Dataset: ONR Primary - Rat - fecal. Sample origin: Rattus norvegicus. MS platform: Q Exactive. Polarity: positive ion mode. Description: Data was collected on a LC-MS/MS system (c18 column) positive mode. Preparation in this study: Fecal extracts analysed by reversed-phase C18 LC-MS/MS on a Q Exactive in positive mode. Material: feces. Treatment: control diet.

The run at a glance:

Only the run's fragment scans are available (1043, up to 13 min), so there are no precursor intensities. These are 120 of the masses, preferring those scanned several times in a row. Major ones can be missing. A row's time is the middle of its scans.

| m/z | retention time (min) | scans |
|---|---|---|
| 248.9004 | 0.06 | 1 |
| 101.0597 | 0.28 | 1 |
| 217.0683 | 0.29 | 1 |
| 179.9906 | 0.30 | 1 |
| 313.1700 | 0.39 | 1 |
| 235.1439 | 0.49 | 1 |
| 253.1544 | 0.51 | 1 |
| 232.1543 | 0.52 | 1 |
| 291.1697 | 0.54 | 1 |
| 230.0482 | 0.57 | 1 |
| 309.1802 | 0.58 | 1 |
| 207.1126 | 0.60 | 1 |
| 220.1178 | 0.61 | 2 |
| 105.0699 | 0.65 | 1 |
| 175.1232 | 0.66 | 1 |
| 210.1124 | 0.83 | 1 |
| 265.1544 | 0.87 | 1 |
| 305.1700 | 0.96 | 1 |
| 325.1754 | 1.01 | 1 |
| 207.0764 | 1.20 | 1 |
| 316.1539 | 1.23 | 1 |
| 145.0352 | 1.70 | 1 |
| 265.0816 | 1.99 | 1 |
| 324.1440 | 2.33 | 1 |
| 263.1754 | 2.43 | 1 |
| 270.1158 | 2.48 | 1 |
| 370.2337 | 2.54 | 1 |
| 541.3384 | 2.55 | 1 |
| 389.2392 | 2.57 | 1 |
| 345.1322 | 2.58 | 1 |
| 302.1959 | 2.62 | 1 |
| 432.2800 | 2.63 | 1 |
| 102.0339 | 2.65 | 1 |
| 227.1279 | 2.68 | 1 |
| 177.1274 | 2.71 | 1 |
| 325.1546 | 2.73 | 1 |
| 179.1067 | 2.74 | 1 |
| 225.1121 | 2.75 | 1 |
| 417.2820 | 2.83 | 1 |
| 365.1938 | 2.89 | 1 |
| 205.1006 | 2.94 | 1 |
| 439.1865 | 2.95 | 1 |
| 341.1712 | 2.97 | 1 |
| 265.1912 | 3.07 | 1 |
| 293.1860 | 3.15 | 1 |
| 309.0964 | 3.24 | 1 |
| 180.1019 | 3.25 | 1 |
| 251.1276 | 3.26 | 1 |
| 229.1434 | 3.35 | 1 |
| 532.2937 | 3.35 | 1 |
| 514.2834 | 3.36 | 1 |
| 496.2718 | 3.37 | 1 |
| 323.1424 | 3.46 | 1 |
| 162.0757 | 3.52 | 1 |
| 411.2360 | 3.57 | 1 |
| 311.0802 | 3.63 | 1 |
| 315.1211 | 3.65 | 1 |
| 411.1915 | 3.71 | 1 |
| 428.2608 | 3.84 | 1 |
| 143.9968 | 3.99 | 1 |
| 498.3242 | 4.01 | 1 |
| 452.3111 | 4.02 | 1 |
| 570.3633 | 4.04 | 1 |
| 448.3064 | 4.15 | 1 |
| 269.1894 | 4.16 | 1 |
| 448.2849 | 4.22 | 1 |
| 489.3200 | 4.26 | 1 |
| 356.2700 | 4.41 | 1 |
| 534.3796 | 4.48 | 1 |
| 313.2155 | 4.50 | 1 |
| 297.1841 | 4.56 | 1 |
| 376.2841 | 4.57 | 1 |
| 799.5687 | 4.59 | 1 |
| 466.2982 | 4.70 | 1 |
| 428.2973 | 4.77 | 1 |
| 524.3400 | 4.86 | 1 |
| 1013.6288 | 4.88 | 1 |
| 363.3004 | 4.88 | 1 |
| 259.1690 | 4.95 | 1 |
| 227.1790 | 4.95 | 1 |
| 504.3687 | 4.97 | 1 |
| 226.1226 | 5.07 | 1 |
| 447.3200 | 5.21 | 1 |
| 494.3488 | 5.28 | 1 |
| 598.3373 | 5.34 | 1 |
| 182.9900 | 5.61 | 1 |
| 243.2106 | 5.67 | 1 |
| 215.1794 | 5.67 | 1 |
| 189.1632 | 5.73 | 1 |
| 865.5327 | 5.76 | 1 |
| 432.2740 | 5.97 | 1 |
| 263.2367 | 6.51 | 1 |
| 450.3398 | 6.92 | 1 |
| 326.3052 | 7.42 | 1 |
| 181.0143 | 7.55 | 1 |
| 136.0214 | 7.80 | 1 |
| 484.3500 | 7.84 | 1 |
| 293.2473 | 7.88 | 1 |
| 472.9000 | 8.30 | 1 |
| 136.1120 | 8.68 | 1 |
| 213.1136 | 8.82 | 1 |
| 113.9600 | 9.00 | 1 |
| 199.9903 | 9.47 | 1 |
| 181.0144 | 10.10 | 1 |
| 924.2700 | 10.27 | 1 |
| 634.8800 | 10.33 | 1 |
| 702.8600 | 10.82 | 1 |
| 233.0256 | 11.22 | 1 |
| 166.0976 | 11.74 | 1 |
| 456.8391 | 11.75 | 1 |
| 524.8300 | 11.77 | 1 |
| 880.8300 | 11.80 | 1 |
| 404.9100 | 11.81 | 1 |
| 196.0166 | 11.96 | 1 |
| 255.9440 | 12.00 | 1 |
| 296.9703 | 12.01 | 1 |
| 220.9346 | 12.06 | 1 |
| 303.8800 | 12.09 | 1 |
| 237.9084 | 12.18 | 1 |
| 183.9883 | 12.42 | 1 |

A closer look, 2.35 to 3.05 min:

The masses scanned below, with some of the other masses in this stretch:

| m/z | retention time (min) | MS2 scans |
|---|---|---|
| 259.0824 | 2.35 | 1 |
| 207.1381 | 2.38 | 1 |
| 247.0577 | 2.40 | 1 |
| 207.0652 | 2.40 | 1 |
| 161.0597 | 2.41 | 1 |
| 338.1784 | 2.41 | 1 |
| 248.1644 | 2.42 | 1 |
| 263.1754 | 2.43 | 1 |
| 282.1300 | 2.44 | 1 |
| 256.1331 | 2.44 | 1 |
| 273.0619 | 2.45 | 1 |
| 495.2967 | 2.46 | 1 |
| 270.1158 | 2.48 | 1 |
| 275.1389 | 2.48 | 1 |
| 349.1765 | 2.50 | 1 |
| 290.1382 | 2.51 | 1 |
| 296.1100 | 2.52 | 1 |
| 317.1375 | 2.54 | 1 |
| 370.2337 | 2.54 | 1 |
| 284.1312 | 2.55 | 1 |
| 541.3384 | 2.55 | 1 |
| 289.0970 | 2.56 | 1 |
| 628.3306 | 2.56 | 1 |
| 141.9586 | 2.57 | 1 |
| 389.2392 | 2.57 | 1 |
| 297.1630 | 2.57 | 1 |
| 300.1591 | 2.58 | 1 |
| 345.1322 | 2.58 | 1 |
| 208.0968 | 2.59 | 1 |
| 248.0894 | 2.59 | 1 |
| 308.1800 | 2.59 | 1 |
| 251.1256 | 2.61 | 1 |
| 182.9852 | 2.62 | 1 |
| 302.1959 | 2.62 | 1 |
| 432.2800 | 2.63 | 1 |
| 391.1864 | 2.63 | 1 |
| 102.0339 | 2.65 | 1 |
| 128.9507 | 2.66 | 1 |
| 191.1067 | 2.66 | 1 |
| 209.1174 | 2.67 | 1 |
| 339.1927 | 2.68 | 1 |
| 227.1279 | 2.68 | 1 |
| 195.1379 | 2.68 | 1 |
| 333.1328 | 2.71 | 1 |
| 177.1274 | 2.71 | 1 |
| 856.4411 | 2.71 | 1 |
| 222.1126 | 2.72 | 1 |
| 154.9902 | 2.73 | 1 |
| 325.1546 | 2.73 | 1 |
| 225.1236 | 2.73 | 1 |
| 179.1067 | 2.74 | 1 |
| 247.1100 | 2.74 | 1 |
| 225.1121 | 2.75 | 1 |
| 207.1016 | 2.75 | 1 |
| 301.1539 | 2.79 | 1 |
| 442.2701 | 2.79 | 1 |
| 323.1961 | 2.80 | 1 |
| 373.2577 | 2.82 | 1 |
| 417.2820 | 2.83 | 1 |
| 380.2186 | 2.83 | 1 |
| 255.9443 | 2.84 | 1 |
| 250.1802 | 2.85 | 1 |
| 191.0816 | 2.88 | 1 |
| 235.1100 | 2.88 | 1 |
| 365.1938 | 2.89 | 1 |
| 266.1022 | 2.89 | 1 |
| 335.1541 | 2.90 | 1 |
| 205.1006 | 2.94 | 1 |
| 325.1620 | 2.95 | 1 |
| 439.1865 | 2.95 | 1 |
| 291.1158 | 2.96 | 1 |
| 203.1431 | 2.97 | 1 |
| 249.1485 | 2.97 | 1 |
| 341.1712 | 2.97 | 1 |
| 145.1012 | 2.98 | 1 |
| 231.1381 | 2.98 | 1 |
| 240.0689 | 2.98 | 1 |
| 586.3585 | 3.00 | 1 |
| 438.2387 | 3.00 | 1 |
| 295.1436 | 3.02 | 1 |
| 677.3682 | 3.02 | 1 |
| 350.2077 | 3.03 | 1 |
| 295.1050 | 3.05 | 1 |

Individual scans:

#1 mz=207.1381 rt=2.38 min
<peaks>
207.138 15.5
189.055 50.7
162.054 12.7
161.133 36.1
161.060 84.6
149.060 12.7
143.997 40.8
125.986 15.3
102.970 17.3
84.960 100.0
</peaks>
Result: The ion is C13H19O2+. Some main peaks are unassigned, so the spectrum may be mixed.

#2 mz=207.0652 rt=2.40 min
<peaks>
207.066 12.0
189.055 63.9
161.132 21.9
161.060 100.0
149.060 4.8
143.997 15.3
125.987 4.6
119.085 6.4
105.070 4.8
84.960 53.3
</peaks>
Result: C11H11O4+; most likely C11H10O4 as [M+H]+. No structure assigned. (p = 0.86).
Annotated peaks: m/z 207.066 C11H11O4+ (precursor); m/z 189.055 C11H9O3+ loss of H2O; m/z 161.060 C10H9O2+ loss of CH2O2; m/z 149.060 C9H9O2+ loss of C2H2O2; m/z 119.085 C9H11+ loss of C2O4; m/z 105.070 C8H9+ loss of C3H2O4

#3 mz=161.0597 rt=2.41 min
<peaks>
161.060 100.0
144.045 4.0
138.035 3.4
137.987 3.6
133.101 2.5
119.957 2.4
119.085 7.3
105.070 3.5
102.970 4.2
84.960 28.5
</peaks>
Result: Best ion formula, uncertain: C10H9O2+.

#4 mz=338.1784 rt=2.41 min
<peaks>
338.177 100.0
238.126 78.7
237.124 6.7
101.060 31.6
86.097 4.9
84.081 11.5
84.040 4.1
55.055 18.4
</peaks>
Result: Tentative formulas, best first: C18H28NO3S+, score 0.82. Top candidate: [M+H]+ of C18H27NO3S. If C18H28NO3S+: fragment formulas: 238.126 C13H20NOS+, 101.060 C5H9O2+, 86.097 C5H12N+, 84.081 C5H10N+, 55.055 C4H7+.

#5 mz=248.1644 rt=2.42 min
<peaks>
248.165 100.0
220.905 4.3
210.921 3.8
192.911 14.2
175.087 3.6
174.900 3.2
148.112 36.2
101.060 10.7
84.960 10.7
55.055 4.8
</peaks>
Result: Best ion formula, uncertain: C15H22NO2+. A better scan would help confirm this. (p = 0.75).
Annotated peaks: m/z 248.165 C15H22NO2+ (precursor); m/z 148.112 C10H14N+ loss of C5H8O2; m/z 101.060 C5H9O2+ loss of C10H13N; m/z 55.055 C4H7+ loss of C11H15NO2

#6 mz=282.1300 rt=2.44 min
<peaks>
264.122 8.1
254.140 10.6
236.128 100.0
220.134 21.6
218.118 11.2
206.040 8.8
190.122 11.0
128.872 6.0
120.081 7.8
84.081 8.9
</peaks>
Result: Low-mass fragments fit 120.081 C8H10N+, 84.081 C5H10N+.

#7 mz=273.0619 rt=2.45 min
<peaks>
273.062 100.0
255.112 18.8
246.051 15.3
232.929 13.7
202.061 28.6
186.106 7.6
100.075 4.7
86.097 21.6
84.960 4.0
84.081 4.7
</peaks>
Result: Best ion formula, uncertain: C12H9N4O4+. A better scan would help confirm this.

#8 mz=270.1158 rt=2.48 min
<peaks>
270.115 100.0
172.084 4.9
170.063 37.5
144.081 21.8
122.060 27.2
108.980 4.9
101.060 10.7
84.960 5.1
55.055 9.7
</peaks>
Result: Tentative formulas, best first: C13H20NO3S+, score 0.57. Top candidate: [M+H]+ of C13H19NO3S. If C13H20NO3S+: assigned product ions: 170.063 C8H12NOS+, 144.081 C10H10N+, 122.060 C7H8NO+, 101.060 C5H9O2+, 55.055 C4H7+.

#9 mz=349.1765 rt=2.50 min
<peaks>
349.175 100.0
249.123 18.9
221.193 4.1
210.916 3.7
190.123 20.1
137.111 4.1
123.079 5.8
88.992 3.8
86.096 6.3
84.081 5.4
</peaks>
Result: Low-mass fragments fit 86.096 C5H12N+, 84.081 C5H10N+. Possible markers: 86.096 (leucine or isoleucine immonium), 84.081 (lysine or pipecolate immonium).

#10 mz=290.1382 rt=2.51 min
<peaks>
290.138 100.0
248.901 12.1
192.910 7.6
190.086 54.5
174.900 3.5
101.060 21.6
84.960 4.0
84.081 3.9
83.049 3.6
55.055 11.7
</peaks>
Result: Best ion formula, uncertain: C16H20NO4+. (p = 0.74).
Annotated peaks: m/z 290.138 C16H20NO4+ (precursor); m/z 190.086 C11H12NO2+ loss of C5H8O2; m/z 101.060 C5H9O2+ loss of C11H11NO2; m/z 84.081 C5H10N+; m/z 83.049 C5H7O+; m/z 55.055 C4H7+

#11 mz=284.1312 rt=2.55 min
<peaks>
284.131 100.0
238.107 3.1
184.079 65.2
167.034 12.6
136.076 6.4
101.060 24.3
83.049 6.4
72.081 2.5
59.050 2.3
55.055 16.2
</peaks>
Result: Tentative formulas, best first: C14H22NO3S+, score 0.85. Top candidate: [M+H]+ of C14H21NO3S. If C14H22NO3S+: fragments: 184.079 C9H14NOS+, 136.076 C8H10NO+, 101.060 C5H9O2+, 83.049 C5H7O+, 55.055 C4H7+.

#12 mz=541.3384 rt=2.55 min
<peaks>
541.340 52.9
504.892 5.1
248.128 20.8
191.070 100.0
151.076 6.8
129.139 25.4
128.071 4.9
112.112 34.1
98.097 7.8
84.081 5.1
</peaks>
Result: C30H45N4O5+; most likely C30H44N4O5 as [M+H]+. No structure assigned. (p = 0.87).
Annotated peaks: m/z 541.340 C30H45N4O5+ (precursor); m/z 248.128 C14H18NO3+; m/z 191.070 C11H11O3+; m/z 151.076 C9H11O2+; m/z 129.139 C7H17N2+; m/z 128.071 C6H10NO2+; m/z 112.112 C7H14N+; m/z 98.097 C6H12N+; m/z 84.081 C5H10N+

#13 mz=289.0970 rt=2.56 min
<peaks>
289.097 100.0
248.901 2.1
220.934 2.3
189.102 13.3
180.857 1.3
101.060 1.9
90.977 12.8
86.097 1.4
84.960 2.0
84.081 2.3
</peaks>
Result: Low-mass fragments fit 101.060 C5H9O2+, 86.097 C5H12N+, 84.081 C5H10N+. Possible markers: 84.081 (lysine or pipecolate immonium).

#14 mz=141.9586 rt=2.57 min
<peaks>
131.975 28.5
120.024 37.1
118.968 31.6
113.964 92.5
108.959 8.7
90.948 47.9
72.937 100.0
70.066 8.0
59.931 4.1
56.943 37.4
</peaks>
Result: Likely inorganic or metal-containing ion. (p = 0.80)

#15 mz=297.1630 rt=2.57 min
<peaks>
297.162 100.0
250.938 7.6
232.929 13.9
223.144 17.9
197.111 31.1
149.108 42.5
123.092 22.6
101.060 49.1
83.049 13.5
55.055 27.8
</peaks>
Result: Tentative formulas, best first: C15H25N2O2S+, score 0.79. Top candidate: [M+H]+ of C15H24N2O2S. If C15H25N2O2S+: fragments: 223.144 C12H19N2O2+, 197.111 C10H17N2S+, 149.108 C9H13N2+, 123.092 C7H11N2+, 101.060 C5H9O2+, 83.049 C5H7O+, 55.055 C4H7+.

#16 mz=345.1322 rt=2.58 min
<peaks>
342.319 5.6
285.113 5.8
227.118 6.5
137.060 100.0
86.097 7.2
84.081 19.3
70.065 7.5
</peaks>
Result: Low-mass fragments fit 86.097 C5H12N+, 84.081 C5H10N+, 70.065 C4H8N+. Possible markers: 84.081 (lysine or pipecolate immonium).

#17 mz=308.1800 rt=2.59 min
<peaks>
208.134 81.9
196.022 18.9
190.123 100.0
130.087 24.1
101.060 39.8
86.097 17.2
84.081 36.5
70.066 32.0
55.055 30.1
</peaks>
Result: Low-mass fragments fit 130.087 C6H12NO2+, 101.060 C5H9O2+, 86.097 C5H12N+, 84.081 C5H10N+, 70.066 C4H8N+, 55.055 C4H7+. Possible markers: 86.097 (leucine or isoleucine immonium), 84.081 (lysine or pipecolate immonium), 70.066 (proline immonium).

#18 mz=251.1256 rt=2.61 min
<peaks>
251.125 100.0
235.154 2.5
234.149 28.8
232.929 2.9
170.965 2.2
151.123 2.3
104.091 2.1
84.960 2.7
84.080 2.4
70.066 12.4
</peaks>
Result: Low-mass fragments fit 84.080 C5H10N+, 70.066 C4H8N+. Possible markers: 70.066 (proline immonium).

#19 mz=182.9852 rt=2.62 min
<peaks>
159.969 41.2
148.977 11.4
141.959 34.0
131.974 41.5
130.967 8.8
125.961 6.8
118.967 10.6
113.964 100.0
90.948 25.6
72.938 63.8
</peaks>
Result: Likely inorganic or metal-containing ion. (p = 0.80)

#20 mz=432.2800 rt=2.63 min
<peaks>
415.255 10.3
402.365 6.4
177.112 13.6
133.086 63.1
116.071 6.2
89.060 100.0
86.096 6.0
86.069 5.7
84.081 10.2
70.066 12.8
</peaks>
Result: Likely Nonaethylene glycol, OCCOCCOCCOCCOCCOCCOCCOCCOCCO (C18H38O10, [M+NH4]+). (p = 0.85). Class: Organooxygen compounds.
Possible structures for C18H38O10 [M+NH4]+ (probability): Nonaethylene glycol, OCCOCCOCCOCCOCCOCCOCCOCCOCCO 85%; not listed 15%
Annotated peaks: m/z 415.255 C18H39O10+ loss of NH3; m/z 177.112 C8H17O4+; m/z 133.086 C6H13O3+; m/z 89.060 C4H9O2+

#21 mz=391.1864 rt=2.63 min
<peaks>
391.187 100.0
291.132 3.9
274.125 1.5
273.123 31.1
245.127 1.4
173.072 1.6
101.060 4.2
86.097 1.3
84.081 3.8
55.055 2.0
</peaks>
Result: Low-mass fragments fit 101.060 C5H9O2+, 84.081 C5H10N+, 55.055 C4H7+.

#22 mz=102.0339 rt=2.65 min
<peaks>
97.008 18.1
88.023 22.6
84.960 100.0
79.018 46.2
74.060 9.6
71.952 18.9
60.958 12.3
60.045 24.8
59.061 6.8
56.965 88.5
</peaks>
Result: Unknown.

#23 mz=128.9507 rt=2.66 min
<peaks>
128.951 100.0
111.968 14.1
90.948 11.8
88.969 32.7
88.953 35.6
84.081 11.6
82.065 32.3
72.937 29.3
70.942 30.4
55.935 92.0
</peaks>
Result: Likely inorganic or metal-containing ion. (p = 0.80)

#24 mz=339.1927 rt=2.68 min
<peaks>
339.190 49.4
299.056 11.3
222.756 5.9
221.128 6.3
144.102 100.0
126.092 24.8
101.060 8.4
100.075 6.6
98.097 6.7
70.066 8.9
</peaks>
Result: Best ion formula, uncertain: C17H27N2O5+. A better scan would help confirm this. (p = 0.80).
Annotated peaks: m/z 339.190 C17H27N2O5+ (precursor); m/z 144.102 C7H14NO2+ loss of C10H13NO3; m/z 126.092 C7H12NO+; m/z 101.060 C5H9O2+; m/z 100.075 C5H10NO+; m/z 98.097 C6H12N+; m/z 70.066 C4H8N+

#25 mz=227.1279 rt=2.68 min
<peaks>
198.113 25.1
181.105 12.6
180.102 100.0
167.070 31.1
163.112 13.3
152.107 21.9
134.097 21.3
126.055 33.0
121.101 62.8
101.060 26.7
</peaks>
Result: Best ion formula, uncertain: C12H19O4+. Another ion of the same compound would help confirm this. Some main peaks are unassigned, so the spectrum may be mixed.

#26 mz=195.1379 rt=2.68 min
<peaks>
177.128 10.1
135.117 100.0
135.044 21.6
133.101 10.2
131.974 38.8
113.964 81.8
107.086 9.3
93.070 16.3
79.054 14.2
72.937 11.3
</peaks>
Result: C12H19O2+; most likely C12H18O2 as [M+H]+. No structure assigned.

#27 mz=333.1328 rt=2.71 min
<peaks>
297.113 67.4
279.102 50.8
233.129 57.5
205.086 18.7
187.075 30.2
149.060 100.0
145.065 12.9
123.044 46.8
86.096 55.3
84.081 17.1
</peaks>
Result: Precursor loses 2 H2O to 297.113, 3 H2O to 279.102, C6H10O4 to 187.075. Low-mass fragments fit 123.044 C7H7O2+, 86.096 C5H12N+, 84.081 C5H10N+. Possible markers: 86.096 (leucine or isoleucine immonium), 84.081 (lysine or pipecolate immonium).

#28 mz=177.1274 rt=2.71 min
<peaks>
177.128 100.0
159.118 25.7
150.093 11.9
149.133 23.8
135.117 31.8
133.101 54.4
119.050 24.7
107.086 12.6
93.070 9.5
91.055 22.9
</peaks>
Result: Comes out with scan 26, and the two masses fit one molecule, C12H18O2, as [M+H]+ there and [M+H-H2O]+ here. That would make the ion C12H17O+.
Annotated peaks: m/z 177.128 C12H17O+ (precursor); m/z 159.118 C12H15+ loss of H2O; m/z 149.133 C11H17+ loss of CO; m/z 135.117 C10H15+ loss of C2H2O; m/z 133.101 C10H13+ loss of C2H4O; m/z 119.050 C8H7O+ loss of C4H10; m/z 107.086 C8H11+ loss of C4H6O; m/z 93.070 C7H9+ loss of C5H8O; m/z 91.055 C7H7+ loss of C5H10O

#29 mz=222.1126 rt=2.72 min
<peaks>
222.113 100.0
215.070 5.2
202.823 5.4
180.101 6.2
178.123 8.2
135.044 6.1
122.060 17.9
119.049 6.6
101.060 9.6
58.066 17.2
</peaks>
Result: Best ion formula, uncertain: C12H16NO3+. (p = 0.84).
Annotated peaks: m/z 222.113 C12H16NO3+ (precursor); m/z 180.101 C10H14NO2+ loss of C2H2O; m/z 178.123 C11H16NO+ loss of CO2; m/z 135.044 C8H7O2+ loss of C4H9NO; m/z 122.060 C7H8NO+ loss of C5H8O2; m/z 119.049 C8H7O+ loss of C4H9NO2; m/z 101.060 C5H9O2+ loss of C7H7NO; m/z 58.066 C3H8N+ loss of C9H8O3

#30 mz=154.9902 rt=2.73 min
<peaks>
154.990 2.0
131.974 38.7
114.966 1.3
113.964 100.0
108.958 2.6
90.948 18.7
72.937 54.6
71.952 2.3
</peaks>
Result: Likely inorganic or metal-containing ion. (p = 0.80)

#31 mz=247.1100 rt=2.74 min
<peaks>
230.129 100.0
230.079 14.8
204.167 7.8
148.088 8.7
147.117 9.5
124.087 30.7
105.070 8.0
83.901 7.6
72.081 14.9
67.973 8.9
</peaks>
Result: Low-mass fragments fit 105.070 C8H9+, 72.081 C4H10N+.

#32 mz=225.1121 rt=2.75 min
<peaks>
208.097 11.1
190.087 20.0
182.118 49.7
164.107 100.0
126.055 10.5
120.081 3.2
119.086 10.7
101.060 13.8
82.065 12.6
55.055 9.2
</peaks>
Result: Best ion formula, uncertain: C12H17O4+. Another ion of the same compound would help confirm this. Some main peaks are unassigned, so the spectrum may be mixed.

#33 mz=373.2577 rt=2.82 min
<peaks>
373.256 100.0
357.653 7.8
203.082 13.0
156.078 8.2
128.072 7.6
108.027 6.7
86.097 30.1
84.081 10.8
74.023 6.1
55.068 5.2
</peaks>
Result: Low-mass fragments fit 86.097 C5H12N+, 84.081 C5H10N+. Possible markers: 86.097 (leucine or isoleucine immonium), 84.081 (lysine or pipecolate immonium).

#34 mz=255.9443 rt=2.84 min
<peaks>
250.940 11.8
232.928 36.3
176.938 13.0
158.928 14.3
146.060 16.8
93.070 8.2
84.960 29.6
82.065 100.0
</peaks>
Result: No annotation.

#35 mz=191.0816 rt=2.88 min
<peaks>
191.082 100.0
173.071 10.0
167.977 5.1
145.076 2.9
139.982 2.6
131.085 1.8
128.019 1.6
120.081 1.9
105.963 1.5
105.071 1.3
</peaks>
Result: Tentatively Procodazole, O=C(O)CCc1nc2ccccc2[nH]1 or a related isomer (C10H10N2O2, [M+H]+). (p = 0.55).
Possible structures for C10H10N2O2 [M+H]+ (probability): Procodazole, O=C(O)CCc1nc2ccccc2[nH]1 20%; 6,7-dimethyl-1,4-dihydroquinoxaline-2,3-dione, Cc1cc2[nH]c(=O)c(=O)[nH]c2cc1C 3%; not listed 77%
Annotated peaks: m/z 191.082 C10H11N2O2+ (precursor); m/z 173.071 C10H9N2O+ loss of H2O; m/z 145.076 C9H9N2+ loss of CH2O2; m/z 120.081 C8H10N+ loss of C2HNO2; m/z 105.071 C8H9+ loss of C2H2N2O2

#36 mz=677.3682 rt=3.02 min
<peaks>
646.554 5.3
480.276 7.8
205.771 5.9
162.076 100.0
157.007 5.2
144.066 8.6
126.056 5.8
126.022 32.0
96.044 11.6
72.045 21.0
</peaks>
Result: Low-mass fragments fit 144.066 C6H10NO3+, 126.056 C6H8NO2+, 96.044 C5H6NO+, 72.045 C3H6NO+. Tentative formulas, best first: C32H57N2O11S+, score 0.23.

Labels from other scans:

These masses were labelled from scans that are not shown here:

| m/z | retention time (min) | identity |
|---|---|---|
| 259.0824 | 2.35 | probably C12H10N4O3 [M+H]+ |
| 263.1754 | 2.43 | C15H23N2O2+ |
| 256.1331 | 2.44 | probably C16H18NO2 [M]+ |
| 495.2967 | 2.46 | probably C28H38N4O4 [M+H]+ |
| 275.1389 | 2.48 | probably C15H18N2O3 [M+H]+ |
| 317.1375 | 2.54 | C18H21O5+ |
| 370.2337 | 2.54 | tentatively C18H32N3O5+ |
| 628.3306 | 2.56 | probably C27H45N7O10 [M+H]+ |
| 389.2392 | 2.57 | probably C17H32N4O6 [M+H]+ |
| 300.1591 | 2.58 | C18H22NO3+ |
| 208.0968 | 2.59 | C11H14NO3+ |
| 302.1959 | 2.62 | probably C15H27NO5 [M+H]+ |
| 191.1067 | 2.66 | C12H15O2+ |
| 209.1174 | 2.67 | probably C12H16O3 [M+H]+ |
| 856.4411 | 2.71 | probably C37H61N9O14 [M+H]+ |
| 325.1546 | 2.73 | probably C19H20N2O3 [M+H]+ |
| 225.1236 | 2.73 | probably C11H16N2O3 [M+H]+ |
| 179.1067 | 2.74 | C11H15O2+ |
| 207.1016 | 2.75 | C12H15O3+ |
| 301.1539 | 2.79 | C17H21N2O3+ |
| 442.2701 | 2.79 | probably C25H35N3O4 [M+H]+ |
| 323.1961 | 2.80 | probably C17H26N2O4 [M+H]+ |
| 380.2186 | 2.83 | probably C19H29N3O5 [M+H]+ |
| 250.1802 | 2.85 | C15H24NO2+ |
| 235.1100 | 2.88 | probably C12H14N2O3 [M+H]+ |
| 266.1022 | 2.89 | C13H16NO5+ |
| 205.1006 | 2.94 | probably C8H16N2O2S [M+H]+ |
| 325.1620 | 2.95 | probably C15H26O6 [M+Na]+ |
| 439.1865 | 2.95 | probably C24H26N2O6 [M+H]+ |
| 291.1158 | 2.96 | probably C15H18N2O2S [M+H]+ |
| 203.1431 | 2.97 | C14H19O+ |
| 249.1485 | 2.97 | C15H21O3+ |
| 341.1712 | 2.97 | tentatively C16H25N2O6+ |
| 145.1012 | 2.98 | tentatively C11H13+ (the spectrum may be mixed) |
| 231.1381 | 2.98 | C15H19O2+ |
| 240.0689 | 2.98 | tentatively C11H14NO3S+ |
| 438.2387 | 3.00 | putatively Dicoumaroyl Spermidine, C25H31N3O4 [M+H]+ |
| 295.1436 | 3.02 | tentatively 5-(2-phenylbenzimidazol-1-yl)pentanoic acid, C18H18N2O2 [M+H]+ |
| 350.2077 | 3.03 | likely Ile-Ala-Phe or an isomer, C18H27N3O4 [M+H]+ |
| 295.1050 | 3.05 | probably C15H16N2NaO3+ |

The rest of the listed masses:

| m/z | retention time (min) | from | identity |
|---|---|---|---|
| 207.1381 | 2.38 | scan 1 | probably C13H19O2+ (the spectrum may be mixed) |
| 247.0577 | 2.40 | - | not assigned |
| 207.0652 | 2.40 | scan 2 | probably C11H10O4 [M+H]+ |
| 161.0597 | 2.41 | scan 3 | tentatively C10H9O2+ |
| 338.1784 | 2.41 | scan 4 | not assigned |
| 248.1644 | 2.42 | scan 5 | tentatively C15H22NO2+ |
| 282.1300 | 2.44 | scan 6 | not assigned |
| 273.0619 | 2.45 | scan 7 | tentatively C12H9N4O4+ |
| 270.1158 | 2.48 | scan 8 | not assigned |
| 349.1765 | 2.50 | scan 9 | not assigned |
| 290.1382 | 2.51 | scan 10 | tentatively C16H20NO4+ |
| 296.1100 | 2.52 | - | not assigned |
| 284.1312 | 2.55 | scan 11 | not assigned |
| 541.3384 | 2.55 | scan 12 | probably C30H44N4O5 [M+H]+ |
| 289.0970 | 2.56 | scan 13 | not assigned |
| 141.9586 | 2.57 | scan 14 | probably an inorganic or metal-containing ion |
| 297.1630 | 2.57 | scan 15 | not assigned |
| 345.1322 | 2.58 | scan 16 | not assigned |
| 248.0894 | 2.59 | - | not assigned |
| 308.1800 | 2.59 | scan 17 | not assigned |
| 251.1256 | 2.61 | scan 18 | not assigned |
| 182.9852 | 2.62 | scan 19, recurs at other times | probably an inorganic or metal-containing ion (perhaps background, or a peak's tail) |
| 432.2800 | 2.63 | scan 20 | likely Nonaethylene glycol, C18H38O10 [M+NH4]+, usually a lab contaminant |
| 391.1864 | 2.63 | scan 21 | not assigned |
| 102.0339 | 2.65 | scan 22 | not assigned |
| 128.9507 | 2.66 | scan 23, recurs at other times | probably an inorganic or metal-containing ion (perhaps background, or a peak's tail) |
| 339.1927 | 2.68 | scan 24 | tentatively C17H27N2O5+ |
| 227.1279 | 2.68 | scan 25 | tentatively C12H19O4+ (the spectrum may be mixed) |
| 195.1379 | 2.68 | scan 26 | probably C12H18O2 [M+H]+ |
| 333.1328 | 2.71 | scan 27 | not assigned |
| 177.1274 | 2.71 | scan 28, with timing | probably [M+H-H2O]+ of the molecule that gives 195.1379 (C12H18O2) |
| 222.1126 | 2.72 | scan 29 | tentatively C12H16NO3+ |
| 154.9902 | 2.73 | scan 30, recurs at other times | probably an inorganic or metal-containing ion (perhaps background, or a peak's tail) |
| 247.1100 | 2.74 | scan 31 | not assigned |
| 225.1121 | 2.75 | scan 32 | tentatively C12H17O4+ (the spectrum may be mixed) |
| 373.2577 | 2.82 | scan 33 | not assigned |
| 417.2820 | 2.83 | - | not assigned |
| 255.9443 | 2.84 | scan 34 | not assigned |
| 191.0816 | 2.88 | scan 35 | tentatively Procodazole or an isomer, C10H10N2O2 [M+H]+ |
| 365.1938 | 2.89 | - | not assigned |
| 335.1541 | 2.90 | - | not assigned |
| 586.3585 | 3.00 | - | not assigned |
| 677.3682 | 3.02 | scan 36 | not assigned |

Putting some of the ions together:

- At 2.68 min, 2 masses probably come from one molecule, C12H18O2: 195.1379 [M+H]+ and 177.1274 [M+H-H2O]+.